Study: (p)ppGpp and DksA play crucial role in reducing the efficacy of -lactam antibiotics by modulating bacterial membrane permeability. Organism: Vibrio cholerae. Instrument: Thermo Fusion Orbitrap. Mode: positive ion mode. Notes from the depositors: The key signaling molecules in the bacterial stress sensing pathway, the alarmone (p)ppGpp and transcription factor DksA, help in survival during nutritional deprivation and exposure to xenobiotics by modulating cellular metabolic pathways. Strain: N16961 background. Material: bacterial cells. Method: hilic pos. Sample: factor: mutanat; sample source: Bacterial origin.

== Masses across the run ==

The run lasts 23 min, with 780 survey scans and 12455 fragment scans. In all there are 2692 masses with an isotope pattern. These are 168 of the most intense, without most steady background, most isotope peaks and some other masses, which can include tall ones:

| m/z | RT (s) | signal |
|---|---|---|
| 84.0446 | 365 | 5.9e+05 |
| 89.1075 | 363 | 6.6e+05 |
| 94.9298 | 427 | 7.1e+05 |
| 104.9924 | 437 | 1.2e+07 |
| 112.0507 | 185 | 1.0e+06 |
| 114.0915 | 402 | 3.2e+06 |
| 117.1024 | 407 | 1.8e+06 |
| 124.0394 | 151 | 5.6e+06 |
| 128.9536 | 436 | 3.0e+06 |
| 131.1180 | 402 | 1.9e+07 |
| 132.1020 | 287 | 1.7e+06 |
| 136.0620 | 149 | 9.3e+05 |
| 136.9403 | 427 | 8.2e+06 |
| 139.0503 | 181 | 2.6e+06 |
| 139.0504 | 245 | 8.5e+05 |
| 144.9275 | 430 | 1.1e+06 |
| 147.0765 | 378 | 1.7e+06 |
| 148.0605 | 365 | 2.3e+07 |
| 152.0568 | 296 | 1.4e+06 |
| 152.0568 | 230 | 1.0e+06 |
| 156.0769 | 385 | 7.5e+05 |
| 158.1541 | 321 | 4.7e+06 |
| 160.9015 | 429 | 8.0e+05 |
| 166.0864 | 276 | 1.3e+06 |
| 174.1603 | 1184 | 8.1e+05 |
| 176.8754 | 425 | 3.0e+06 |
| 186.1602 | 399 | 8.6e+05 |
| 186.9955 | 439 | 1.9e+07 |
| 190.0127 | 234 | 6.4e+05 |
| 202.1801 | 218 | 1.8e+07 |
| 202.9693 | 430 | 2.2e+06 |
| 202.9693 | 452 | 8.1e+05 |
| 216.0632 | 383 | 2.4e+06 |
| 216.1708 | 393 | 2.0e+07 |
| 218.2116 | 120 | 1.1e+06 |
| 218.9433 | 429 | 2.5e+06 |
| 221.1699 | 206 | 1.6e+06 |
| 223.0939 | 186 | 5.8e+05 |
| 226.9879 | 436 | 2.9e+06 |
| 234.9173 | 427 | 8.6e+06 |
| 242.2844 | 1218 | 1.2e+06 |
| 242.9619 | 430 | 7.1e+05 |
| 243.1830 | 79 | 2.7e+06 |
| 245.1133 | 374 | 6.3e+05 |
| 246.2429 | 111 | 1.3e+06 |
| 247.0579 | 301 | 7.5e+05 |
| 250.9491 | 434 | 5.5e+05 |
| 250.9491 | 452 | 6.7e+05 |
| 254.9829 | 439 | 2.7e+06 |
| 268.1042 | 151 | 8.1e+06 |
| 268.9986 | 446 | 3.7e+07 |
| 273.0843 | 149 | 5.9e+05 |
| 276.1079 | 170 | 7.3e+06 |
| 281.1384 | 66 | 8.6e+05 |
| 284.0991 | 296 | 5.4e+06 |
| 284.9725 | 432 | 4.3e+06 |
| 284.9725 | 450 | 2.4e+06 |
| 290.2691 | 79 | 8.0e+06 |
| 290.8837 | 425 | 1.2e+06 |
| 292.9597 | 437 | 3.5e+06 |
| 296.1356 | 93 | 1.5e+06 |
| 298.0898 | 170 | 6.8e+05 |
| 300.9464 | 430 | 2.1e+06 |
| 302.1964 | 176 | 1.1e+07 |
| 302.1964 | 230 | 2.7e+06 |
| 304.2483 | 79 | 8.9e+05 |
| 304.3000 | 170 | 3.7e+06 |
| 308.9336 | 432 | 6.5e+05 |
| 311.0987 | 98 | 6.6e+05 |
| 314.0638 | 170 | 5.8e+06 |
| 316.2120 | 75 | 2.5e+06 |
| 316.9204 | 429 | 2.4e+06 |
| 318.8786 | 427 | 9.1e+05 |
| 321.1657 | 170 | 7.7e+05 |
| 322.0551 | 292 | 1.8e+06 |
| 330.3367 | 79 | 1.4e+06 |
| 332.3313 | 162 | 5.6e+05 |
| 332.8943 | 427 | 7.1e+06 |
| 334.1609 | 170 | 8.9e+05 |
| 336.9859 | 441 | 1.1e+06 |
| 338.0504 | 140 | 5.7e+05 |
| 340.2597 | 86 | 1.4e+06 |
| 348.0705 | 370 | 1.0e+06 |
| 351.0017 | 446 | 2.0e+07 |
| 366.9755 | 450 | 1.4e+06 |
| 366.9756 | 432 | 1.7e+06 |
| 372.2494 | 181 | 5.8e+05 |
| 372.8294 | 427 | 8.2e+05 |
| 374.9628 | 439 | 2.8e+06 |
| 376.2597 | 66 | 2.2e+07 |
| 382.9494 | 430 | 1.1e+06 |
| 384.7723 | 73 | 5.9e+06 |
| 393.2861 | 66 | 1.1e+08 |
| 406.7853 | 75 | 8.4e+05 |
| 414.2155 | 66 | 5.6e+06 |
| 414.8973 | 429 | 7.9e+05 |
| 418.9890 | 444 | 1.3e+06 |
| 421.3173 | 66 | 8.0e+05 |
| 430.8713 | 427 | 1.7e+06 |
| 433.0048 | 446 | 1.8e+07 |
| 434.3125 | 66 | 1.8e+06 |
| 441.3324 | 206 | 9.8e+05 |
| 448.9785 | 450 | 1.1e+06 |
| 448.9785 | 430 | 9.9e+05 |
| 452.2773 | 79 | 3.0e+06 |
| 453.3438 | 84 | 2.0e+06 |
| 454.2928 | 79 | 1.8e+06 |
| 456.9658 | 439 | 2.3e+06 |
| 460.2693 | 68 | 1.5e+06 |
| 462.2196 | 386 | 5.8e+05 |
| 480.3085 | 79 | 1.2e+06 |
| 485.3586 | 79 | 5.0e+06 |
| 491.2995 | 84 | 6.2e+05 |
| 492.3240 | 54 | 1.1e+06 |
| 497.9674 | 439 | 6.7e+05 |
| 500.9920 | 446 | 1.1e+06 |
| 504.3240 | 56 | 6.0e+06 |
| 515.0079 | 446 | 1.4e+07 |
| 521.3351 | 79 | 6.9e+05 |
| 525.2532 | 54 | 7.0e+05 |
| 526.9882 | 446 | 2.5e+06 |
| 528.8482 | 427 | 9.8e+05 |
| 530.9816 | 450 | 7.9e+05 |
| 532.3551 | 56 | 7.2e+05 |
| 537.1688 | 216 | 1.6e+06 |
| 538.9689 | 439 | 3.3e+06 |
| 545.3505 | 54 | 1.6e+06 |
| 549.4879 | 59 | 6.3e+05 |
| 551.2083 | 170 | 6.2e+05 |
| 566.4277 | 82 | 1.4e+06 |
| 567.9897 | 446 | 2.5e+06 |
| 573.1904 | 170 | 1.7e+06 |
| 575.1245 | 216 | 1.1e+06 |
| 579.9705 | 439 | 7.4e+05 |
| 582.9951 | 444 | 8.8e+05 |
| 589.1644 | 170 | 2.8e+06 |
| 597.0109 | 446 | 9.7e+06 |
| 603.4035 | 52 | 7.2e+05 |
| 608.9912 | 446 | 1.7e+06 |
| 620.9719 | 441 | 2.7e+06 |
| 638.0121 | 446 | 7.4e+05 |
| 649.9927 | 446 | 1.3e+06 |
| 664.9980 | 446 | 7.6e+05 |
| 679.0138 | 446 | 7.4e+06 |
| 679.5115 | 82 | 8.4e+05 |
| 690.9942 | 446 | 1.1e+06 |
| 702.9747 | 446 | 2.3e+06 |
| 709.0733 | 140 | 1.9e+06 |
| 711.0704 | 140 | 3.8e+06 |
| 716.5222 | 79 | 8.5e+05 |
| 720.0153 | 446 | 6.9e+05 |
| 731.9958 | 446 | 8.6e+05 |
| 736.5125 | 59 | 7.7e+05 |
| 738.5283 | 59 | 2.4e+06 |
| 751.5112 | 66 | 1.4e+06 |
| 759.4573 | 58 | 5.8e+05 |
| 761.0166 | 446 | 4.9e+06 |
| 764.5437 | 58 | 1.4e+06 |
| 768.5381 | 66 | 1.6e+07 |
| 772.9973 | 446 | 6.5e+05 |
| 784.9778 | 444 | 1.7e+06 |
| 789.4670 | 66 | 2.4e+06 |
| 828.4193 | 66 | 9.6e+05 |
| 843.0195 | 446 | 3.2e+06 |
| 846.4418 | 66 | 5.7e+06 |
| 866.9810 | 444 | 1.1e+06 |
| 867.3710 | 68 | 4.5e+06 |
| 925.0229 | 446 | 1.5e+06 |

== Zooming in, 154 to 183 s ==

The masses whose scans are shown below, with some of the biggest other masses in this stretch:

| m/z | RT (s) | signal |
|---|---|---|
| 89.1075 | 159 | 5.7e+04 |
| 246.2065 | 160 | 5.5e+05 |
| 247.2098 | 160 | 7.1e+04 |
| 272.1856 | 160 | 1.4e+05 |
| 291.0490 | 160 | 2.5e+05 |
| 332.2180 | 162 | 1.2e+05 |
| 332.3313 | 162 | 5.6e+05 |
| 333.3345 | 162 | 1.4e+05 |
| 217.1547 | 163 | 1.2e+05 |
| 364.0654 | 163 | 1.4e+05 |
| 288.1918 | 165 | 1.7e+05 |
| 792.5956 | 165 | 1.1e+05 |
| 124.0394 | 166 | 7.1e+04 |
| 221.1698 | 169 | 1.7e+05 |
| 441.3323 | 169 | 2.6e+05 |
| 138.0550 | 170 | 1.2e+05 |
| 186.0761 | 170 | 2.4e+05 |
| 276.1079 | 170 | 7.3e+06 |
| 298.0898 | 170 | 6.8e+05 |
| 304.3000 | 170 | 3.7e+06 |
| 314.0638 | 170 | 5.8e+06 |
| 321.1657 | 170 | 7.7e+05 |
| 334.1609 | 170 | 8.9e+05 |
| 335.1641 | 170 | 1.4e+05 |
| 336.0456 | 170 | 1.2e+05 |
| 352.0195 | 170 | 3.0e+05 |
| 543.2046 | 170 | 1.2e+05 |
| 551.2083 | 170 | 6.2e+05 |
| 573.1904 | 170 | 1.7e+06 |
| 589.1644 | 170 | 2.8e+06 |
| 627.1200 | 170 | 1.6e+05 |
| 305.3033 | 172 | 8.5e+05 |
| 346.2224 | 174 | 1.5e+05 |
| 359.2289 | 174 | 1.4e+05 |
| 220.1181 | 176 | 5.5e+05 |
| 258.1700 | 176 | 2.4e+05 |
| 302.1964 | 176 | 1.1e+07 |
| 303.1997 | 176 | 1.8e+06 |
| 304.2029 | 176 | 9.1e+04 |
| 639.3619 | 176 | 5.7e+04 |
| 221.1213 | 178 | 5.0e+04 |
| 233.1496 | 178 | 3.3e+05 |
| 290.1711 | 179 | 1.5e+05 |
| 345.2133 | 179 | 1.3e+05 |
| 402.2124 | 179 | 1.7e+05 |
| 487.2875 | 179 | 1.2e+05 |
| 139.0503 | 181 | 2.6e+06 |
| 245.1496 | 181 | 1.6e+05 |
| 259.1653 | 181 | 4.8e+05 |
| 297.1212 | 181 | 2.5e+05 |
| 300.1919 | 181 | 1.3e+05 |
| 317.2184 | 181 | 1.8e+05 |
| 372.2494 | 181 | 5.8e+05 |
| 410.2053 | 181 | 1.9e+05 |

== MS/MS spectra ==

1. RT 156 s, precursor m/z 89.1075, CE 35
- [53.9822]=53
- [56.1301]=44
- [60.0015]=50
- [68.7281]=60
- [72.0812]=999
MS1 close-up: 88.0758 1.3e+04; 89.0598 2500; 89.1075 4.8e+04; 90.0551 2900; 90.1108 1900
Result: Ion C4H13N2+, likely [M+H]+ of C4H12N2; structure open. Class: Organonitrogen compounds.
Fragment ions: 72.0812 C4H10N+
Structure candidates for C4H12N2 [M+H]+, most likely first: Putrescine, NCCCCN: 0.37; 1,1-Dimethylethylenediamine, CN(C)CCN: 0.05; N-Ethylethylenediamine, CCNCCN: 0.04; none of these: 0.54

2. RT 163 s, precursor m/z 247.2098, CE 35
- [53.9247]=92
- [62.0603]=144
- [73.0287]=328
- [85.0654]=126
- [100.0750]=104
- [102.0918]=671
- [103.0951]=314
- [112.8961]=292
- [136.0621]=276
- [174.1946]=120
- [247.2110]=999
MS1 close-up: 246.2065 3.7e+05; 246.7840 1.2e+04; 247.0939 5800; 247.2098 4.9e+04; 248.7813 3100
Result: Ion C13H28NO3+, likely [M+H]+ of C13H27NO3; structure open. The selected precursor is its M+1 isotope peak.

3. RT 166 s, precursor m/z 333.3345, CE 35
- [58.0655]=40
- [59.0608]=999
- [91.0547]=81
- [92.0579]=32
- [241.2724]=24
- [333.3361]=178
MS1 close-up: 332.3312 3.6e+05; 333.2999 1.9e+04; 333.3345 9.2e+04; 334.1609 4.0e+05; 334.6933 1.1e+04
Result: The ion is C23H42N+. The selected precursor is its M+1 isotope peak.

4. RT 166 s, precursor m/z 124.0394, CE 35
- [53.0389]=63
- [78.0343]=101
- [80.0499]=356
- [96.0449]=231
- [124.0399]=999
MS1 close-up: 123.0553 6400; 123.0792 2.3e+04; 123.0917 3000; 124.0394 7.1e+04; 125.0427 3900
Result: Likely nicotinic acid, O=C(O)c1cccnc1 or a close isomer (C6H5NO2, [M+H]+). Class: Pyridines and derivatives.
Fragment ions: 53.0389 C4H5+; 78.0343 C5H4N+; 80.0499 C5H6N+; 96.0449 C5H6NO+; 124.0399 C6H6NO2+ precursor
Structure candidates for C6H5NO2 [M+H]+, most likely first: nicotinic acid, O=C(O)c1cccnc1: 0.48; Isonicotinic acid, O=C(O)c1ccncc1: 0.07; 1,4-dihydrofuro[3,4-b]pyrrol-6-one, O=C1OCc2cc[nH]c21: 0.03; none of these: 0.42

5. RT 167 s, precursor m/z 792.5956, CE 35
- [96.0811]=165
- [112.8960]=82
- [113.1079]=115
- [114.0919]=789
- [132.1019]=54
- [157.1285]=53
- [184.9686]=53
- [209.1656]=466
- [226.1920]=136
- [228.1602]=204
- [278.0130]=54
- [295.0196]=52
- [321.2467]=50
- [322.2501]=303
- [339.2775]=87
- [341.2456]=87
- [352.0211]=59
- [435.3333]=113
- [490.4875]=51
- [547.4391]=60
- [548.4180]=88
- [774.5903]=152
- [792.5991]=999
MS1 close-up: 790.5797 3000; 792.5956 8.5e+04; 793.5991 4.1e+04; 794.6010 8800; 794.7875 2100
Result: Mass differences fit H2O to 774.5903.

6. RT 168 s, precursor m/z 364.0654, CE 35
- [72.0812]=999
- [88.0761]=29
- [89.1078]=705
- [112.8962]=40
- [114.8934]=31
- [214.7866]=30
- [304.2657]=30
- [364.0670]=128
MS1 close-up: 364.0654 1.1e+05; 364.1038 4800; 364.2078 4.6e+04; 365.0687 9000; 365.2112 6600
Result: Ion formula probably C12H15KN5O6+. This ion alone may not settle the call.
Fragment ions: 72.0812 C4H10N+; 364.0670 C12H15KN5O6+ precursor

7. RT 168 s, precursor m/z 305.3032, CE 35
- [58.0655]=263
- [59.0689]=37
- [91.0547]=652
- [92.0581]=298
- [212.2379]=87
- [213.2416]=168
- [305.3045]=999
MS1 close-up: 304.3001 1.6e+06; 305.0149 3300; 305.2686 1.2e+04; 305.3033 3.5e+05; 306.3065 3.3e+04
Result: The ion is C21H38N+. Class: Benzene and substituted derivatives. The selected precursor is its M+1 isotope peak.

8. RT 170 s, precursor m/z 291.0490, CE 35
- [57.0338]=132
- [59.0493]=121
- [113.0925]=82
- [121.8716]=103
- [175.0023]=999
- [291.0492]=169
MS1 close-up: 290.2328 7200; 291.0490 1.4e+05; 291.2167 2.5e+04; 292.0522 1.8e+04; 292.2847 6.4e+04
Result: Ranked ion formulas (unconfirmed): C8H12N4O6P+ 0.51. If right, neutral C8H11N4O6P, [M+H]+. If C8H12N4O6P+: peaks explained: 59.0493 C3H7O+, 57.0338 C3H5O+.

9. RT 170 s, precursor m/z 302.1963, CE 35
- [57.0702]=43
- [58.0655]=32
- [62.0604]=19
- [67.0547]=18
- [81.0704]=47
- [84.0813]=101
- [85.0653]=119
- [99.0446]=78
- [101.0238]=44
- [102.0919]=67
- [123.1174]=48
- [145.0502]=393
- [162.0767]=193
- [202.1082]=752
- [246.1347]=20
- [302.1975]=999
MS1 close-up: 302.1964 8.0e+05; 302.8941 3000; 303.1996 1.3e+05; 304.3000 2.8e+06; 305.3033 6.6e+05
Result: [M+H]+ of C15H27NO5, probably CC1(C)CC(O)CC(C)(C)N1CCOC(=O)CCC(=O)O.
Fragment ions: 57.0702 C4H9+; 58.0655 C3H8N+; 81.0704 C6H9+; 84.0813 C5H10N+ tetrahydropyridinium (piperidine type); 85.0653 C5H9O+; 99.0446 C5H7O2+; 101.0238 C4H5O3+ (*C(=O)CCC(=O)O); 102.0919 C5H12NO+; 123.1174 C9H15+; 145.0502 C6H9O4+ (*CCOC(=O)CCC(=O)O); 162.0767 C6H12NO4+; 202.1082 C9H16NO4+; 302.1975 C15H28NO5+ precursor
Structure candidates for C15H27NO5 [M+H]+, most likely first: CC1(C)CC(O)CC(C)(C)N1CCOC(=O)CCC(=O)O: 0.73; none of these: 0.27

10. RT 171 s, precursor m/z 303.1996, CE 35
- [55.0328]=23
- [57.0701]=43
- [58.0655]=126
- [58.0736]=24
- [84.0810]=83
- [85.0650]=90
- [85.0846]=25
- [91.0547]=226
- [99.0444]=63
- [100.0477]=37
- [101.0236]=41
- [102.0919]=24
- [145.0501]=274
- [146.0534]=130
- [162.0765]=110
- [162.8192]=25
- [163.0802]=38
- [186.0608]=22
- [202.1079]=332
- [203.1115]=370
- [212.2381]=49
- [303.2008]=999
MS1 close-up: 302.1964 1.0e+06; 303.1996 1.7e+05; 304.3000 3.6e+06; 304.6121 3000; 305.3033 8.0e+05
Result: The ion is C15H28NO5+. The selected precursor is its M+1 isotope peak.

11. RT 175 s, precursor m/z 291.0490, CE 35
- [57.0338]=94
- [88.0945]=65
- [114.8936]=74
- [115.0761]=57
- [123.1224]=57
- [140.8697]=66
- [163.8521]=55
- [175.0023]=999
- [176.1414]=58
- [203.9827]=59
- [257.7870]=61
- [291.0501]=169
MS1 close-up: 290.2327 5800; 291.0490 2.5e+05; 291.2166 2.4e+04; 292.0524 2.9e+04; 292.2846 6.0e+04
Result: Ranked ion formulas (unconfirmed): C8H12N4O6P+ 0.19.

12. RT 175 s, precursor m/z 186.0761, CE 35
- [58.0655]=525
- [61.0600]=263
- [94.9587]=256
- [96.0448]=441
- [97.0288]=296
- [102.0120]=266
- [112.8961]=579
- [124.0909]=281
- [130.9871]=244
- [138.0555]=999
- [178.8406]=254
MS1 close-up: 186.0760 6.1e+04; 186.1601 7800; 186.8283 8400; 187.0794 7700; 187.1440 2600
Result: Ion formula probably C8H12NO4+.
Fragment ions: 58.0655 C3H8N+; 96.0448 C5H6NO+; 97.0288 C5H5O2+; 138.0555 C7H8NO2+

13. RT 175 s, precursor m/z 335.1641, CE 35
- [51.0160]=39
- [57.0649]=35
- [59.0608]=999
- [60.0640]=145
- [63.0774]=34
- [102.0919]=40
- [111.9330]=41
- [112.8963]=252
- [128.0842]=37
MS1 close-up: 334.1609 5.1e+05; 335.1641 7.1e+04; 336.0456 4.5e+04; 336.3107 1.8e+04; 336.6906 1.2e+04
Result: Ranked ion formulas (unconfirmed): C14H27N2O5S+ 0.16.

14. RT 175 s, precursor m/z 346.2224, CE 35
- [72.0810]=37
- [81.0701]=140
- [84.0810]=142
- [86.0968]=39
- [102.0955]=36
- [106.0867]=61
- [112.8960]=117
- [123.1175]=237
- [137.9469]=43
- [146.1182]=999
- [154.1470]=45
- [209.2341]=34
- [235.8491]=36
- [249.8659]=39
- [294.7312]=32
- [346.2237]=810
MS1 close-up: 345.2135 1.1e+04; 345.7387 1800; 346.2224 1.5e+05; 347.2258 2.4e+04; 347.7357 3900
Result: Ion C17H32NO6+, likely [M+H]+ of C17H31NO6; structure open.
Fragment ions: 81.0701 C6H9+; 84.0810 C5H10N+; 106.0867 C4H12NO2+; 123.1175 C9H15+; 146.1182 C7H16NO2+; 346.2237 C17H32NO6+ precursor

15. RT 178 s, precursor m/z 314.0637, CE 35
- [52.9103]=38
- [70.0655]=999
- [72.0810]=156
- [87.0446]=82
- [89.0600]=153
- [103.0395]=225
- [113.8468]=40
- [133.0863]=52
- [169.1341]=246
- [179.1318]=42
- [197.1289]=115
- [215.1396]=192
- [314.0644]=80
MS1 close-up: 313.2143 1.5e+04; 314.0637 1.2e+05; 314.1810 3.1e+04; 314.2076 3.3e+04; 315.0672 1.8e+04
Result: The ion is C11H17KNO7+. This ion alone may not settle the call.
Fragment ions: 70.0655 C4H8N+; 72.0810 C4H10N+; 87.0446 C4H7O2+; 89.0600 C4H9O2+; 103.0395 C4H7O3+; 133.0863 C6H13O3+; 314.0644 C11H17KNO7+ precursor

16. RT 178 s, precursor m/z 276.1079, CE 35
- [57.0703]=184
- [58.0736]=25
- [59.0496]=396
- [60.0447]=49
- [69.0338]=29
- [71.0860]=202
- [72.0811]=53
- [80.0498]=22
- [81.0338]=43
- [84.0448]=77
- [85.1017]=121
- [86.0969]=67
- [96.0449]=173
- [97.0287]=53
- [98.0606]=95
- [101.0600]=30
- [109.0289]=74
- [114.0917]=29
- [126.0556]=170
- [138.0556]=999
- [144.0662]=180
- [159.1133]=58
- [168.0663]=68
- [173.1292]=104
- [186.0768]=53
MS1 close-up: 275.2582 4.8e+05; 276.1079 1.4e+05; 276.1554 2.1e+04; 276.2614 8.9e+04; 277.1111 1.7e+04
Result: Comes out with scan 15, and the two masses fit one molecule, C11H17NO7, as [M+K]+ there and [M+H]+ here. So this ion is probably C11H18NO7+.
Fragment ions: 57.0703 C4H9+; 59.0496 C3H7O+; 60.0447 C2H6NO+; 71.0860 C5H11+; 72.0811 C4H10N+; 81.0338 C5H5O+; 84.0448 C4H6NO+; 85.1017 C6H13+; 86.0969 C5H12N+; 96.0449 C5H6NO+; 97.0287 C5H5O2+; 98.0606 C5H8NO+; 109.0289 C6H5O2+; 126.0556 C6H8NO2+; 138.0556 C7H8NO2+; 144.0662 C6H10NO3+; 168.0663 C8H10NO3+; 186.0768 C8H12NO4+

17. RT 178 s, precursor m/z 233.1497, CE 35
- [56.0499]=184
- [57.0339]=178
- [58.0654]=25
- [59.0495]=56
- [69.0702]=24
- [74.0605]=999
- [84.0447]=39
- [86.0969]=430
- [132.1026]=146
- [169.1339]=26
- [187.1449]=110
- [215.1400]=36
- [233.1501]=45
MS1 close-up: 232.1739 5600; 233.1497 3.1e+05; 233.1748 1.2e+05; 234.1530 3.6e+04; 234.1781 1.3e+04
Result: Ion C10H21N2O4+, likely [M+H]+ of C10H20N2O4; structure open.
Fragment ions: 56.0499 C3H6N+; 57.0339 C3H5O+; 59.0495 C3H7O+; 74.0605 C3H8NO+; 86.0969 C5H12N+; 132.1026 C6H14NO2+; 187.1449 C9H19N2O2+; 233.1501 C10H21N2O4+ precursor

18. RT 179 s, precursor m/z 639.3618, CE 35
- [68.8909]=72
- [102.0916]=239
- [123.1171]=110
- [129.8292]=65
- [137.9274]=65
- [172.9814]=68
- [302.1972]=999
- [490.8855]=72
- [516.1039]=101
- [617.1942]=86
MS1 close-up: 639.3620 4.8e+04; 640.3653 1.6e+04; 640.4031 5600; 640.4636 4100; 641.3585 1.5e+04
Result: Ranked ion formulas (unconfirmed): C34H52N2NaO8+ 0.30.

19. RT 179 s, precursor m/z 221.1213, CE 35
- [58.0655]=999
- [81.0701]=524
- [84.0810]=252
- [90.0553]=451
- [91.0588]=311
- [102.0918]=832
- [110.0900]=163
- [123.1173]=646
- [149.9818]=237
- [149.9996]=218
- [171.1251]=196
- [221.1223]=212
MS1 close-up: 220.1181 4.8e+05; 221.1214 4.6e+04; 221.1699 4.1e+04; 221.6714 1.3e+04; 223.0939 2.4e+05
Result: [M+H]+ of C9H17NO5, probably pantothenic acid, CC(C)(CO)C(O)C(=O)NCCC(=O)O. The selected precursor is its M+1 isotope peak. The spectrum may be mixed.

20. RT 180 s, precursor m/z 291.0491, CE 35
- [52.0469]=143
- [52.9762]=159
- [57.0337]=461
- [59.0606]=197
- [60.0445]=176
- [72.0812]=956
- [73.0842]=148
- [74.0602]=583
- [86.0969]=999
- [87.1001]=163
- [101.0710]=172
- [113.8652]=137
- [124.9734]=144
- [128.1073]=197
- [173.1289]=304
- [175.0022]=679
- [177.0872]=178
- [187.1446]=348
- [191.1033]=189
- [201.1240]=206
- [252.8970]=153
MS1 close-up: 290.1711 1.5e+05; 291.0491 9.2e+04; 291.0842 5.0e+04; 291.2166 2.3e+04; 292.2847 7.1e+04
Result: Ranked ion formulas (unconfirmed): C8H12N4O6P+ 0.35.

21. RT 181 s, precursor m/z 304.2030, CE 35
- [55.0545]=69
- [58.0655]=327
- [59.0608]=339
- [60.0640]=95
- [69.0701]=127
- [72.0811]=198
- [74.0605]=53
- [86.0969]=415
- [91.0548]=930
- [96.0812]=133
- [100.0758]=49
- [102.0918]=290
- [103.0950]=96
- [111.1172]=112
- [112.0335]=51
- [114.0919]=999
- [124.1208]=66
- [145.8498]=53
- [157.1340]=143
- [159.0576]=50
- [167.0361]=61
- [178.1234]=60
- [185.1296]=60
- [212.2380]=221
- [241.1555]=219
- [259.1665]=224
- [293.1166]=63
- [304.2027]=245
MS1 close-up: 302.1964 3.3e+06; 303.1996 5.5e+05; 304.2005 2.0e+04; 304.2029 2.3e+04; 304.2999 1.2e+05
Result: [M+H]+ of C15H27NO5; best candidate, uncertain: CC1(C)CC(OC(=O)CCC(=O)O)CC(C)(C)N1CCO. The selected precursor is its M+2 isotope peak. The spectrum may be mixed.

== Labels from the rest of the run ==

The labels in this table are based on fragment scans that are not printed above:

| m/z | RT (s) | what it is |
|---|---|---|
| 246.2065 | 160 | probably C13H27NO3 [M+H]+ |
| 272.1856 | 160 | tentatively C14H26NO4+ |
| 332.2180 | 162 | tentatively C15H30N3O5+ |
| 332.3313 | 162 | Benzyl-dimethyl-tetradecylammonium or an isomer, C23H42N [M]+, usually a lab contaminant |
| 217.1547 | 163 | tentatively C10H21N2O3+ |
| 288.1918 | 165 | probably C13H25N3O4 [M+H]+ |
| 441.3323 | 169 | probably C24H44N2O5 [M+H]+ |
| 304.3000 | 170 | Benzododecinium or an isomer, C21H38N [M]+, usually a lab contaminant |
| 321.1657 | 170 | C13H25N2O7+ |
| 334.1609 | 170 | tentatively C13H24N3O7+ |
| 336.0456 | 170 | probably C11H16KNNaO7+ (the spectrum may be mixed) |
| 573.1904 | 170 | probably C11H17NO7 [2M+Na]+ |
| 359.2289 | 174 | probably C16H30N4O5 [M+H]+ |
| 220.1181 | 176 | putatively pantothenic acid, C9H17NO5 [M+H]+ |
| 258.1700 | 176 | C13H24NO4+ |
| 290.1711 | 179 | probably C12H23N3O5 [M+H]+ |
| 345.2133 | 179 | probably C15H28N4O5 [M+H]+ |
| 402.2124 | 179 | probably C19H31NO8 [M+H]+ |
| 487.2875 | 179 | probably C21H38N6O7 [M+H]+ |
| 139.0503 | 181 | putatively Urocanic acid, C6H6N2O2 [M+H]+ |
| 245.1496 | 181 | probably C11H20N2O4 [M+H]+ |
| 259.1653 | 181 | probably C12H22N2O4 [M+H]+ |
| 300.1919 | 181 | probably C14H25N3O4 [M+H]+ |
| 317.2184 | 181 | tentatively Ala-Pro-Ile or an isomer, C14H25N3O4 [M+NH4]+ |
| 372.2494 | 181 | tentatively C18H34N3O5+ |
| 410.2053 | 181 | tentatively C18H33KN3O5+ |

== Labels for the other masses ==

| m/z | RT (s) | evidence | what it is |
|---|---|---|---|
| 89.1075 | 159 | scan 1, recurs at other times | probably C4H12N2 [M+H]+ (perhaps background, or a peak's tail) |
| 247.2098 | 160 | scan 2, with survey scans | probably an isotope peak of 246.2065 |
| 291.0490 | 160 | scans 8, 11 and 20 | unlabelled |
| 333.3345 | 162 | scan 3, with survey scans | probably an isotope peak of 332.3313 |
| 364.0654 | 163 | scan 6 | tentatively C12H15KN5O6+ |
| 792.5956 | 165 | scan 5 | unlabelled |
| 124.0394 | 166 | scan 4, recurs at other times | likely nicotinic acid or an isomer, C6H5NO2 [M+H]+ (perhaps background, or a peak's tail) |
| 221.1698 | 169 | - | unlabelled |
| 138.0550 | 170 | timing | probably an in-source fragment of the molecule that gives 186.0761 (tentatively C8H12NO4+) |
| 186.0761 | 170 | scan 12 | tentatively C8H12NO4+ |
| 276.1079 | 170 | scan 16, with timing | probably [M+H]+ of the molecule that gives 573.1904 (C11H17NO7) |
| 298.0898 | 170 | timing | probably [M+Na]+ of the molecule that gives 573.1904 (C11H17NO7) |
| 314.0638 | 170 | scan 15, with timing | probably [M+K]+ of the molecule that gives 573.1904 (C11H17NO7) |
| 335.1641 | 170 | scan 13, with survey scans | probably an isotope peak of 334.1609 |
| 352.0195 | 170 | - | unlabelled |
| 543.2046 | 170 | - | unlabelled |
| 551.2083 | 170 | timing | probably [2M+H]+ of the molecule that gives 573.1904 (C11H17NO7) |
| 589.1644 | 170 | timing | probably [2M+K]+ of the molecule that gives 573.1904 (C11H17NO7) |
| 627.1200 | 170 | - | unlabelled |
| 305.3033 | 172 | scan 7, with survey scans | probably an isotope peak of 304.3000 |
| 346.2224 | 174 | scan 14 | probably C17H31NO6 [M+H]+ |
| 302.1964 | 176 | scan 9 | likely CC1(C)CC(O)CC(C)(C)N1CCOC(=O)CCC(=O)O, C15H27NO5 [M+H]+, usually a lab contaminant |
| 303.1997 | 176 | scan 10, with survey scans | probably an isotope peak of 302.1964 |
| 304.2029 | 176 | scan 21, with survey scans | probably an isotope peak of 302.1964 |
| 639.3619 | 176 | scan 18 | unlabelled |
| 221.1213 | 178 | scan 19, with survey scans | probably an isotope peak of 220.1181 |
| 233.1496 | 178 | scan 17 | probably C10H20N2O4 [M+H]+ |
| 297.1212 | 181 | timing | probably [M+K]+ of the molecule that gives 259.1653 (C12H22N2O4) |

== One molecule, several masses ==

- At 170 s, 6 masses probably come from one molecule, C11H17NO7: 573.1904 [2M+Na]+, 276.1079 [M+H]+, 298.0898 [M+Na]+, 314.0638 [M+K]+, 551.2083 [2M+H]+ and 589.1644 [2M+K]+.
- At 181 s, 2 masses probably come from one molecule, C12H22N2O4: 259.1653 [M+H]+ and 297.1212 [M+K]+.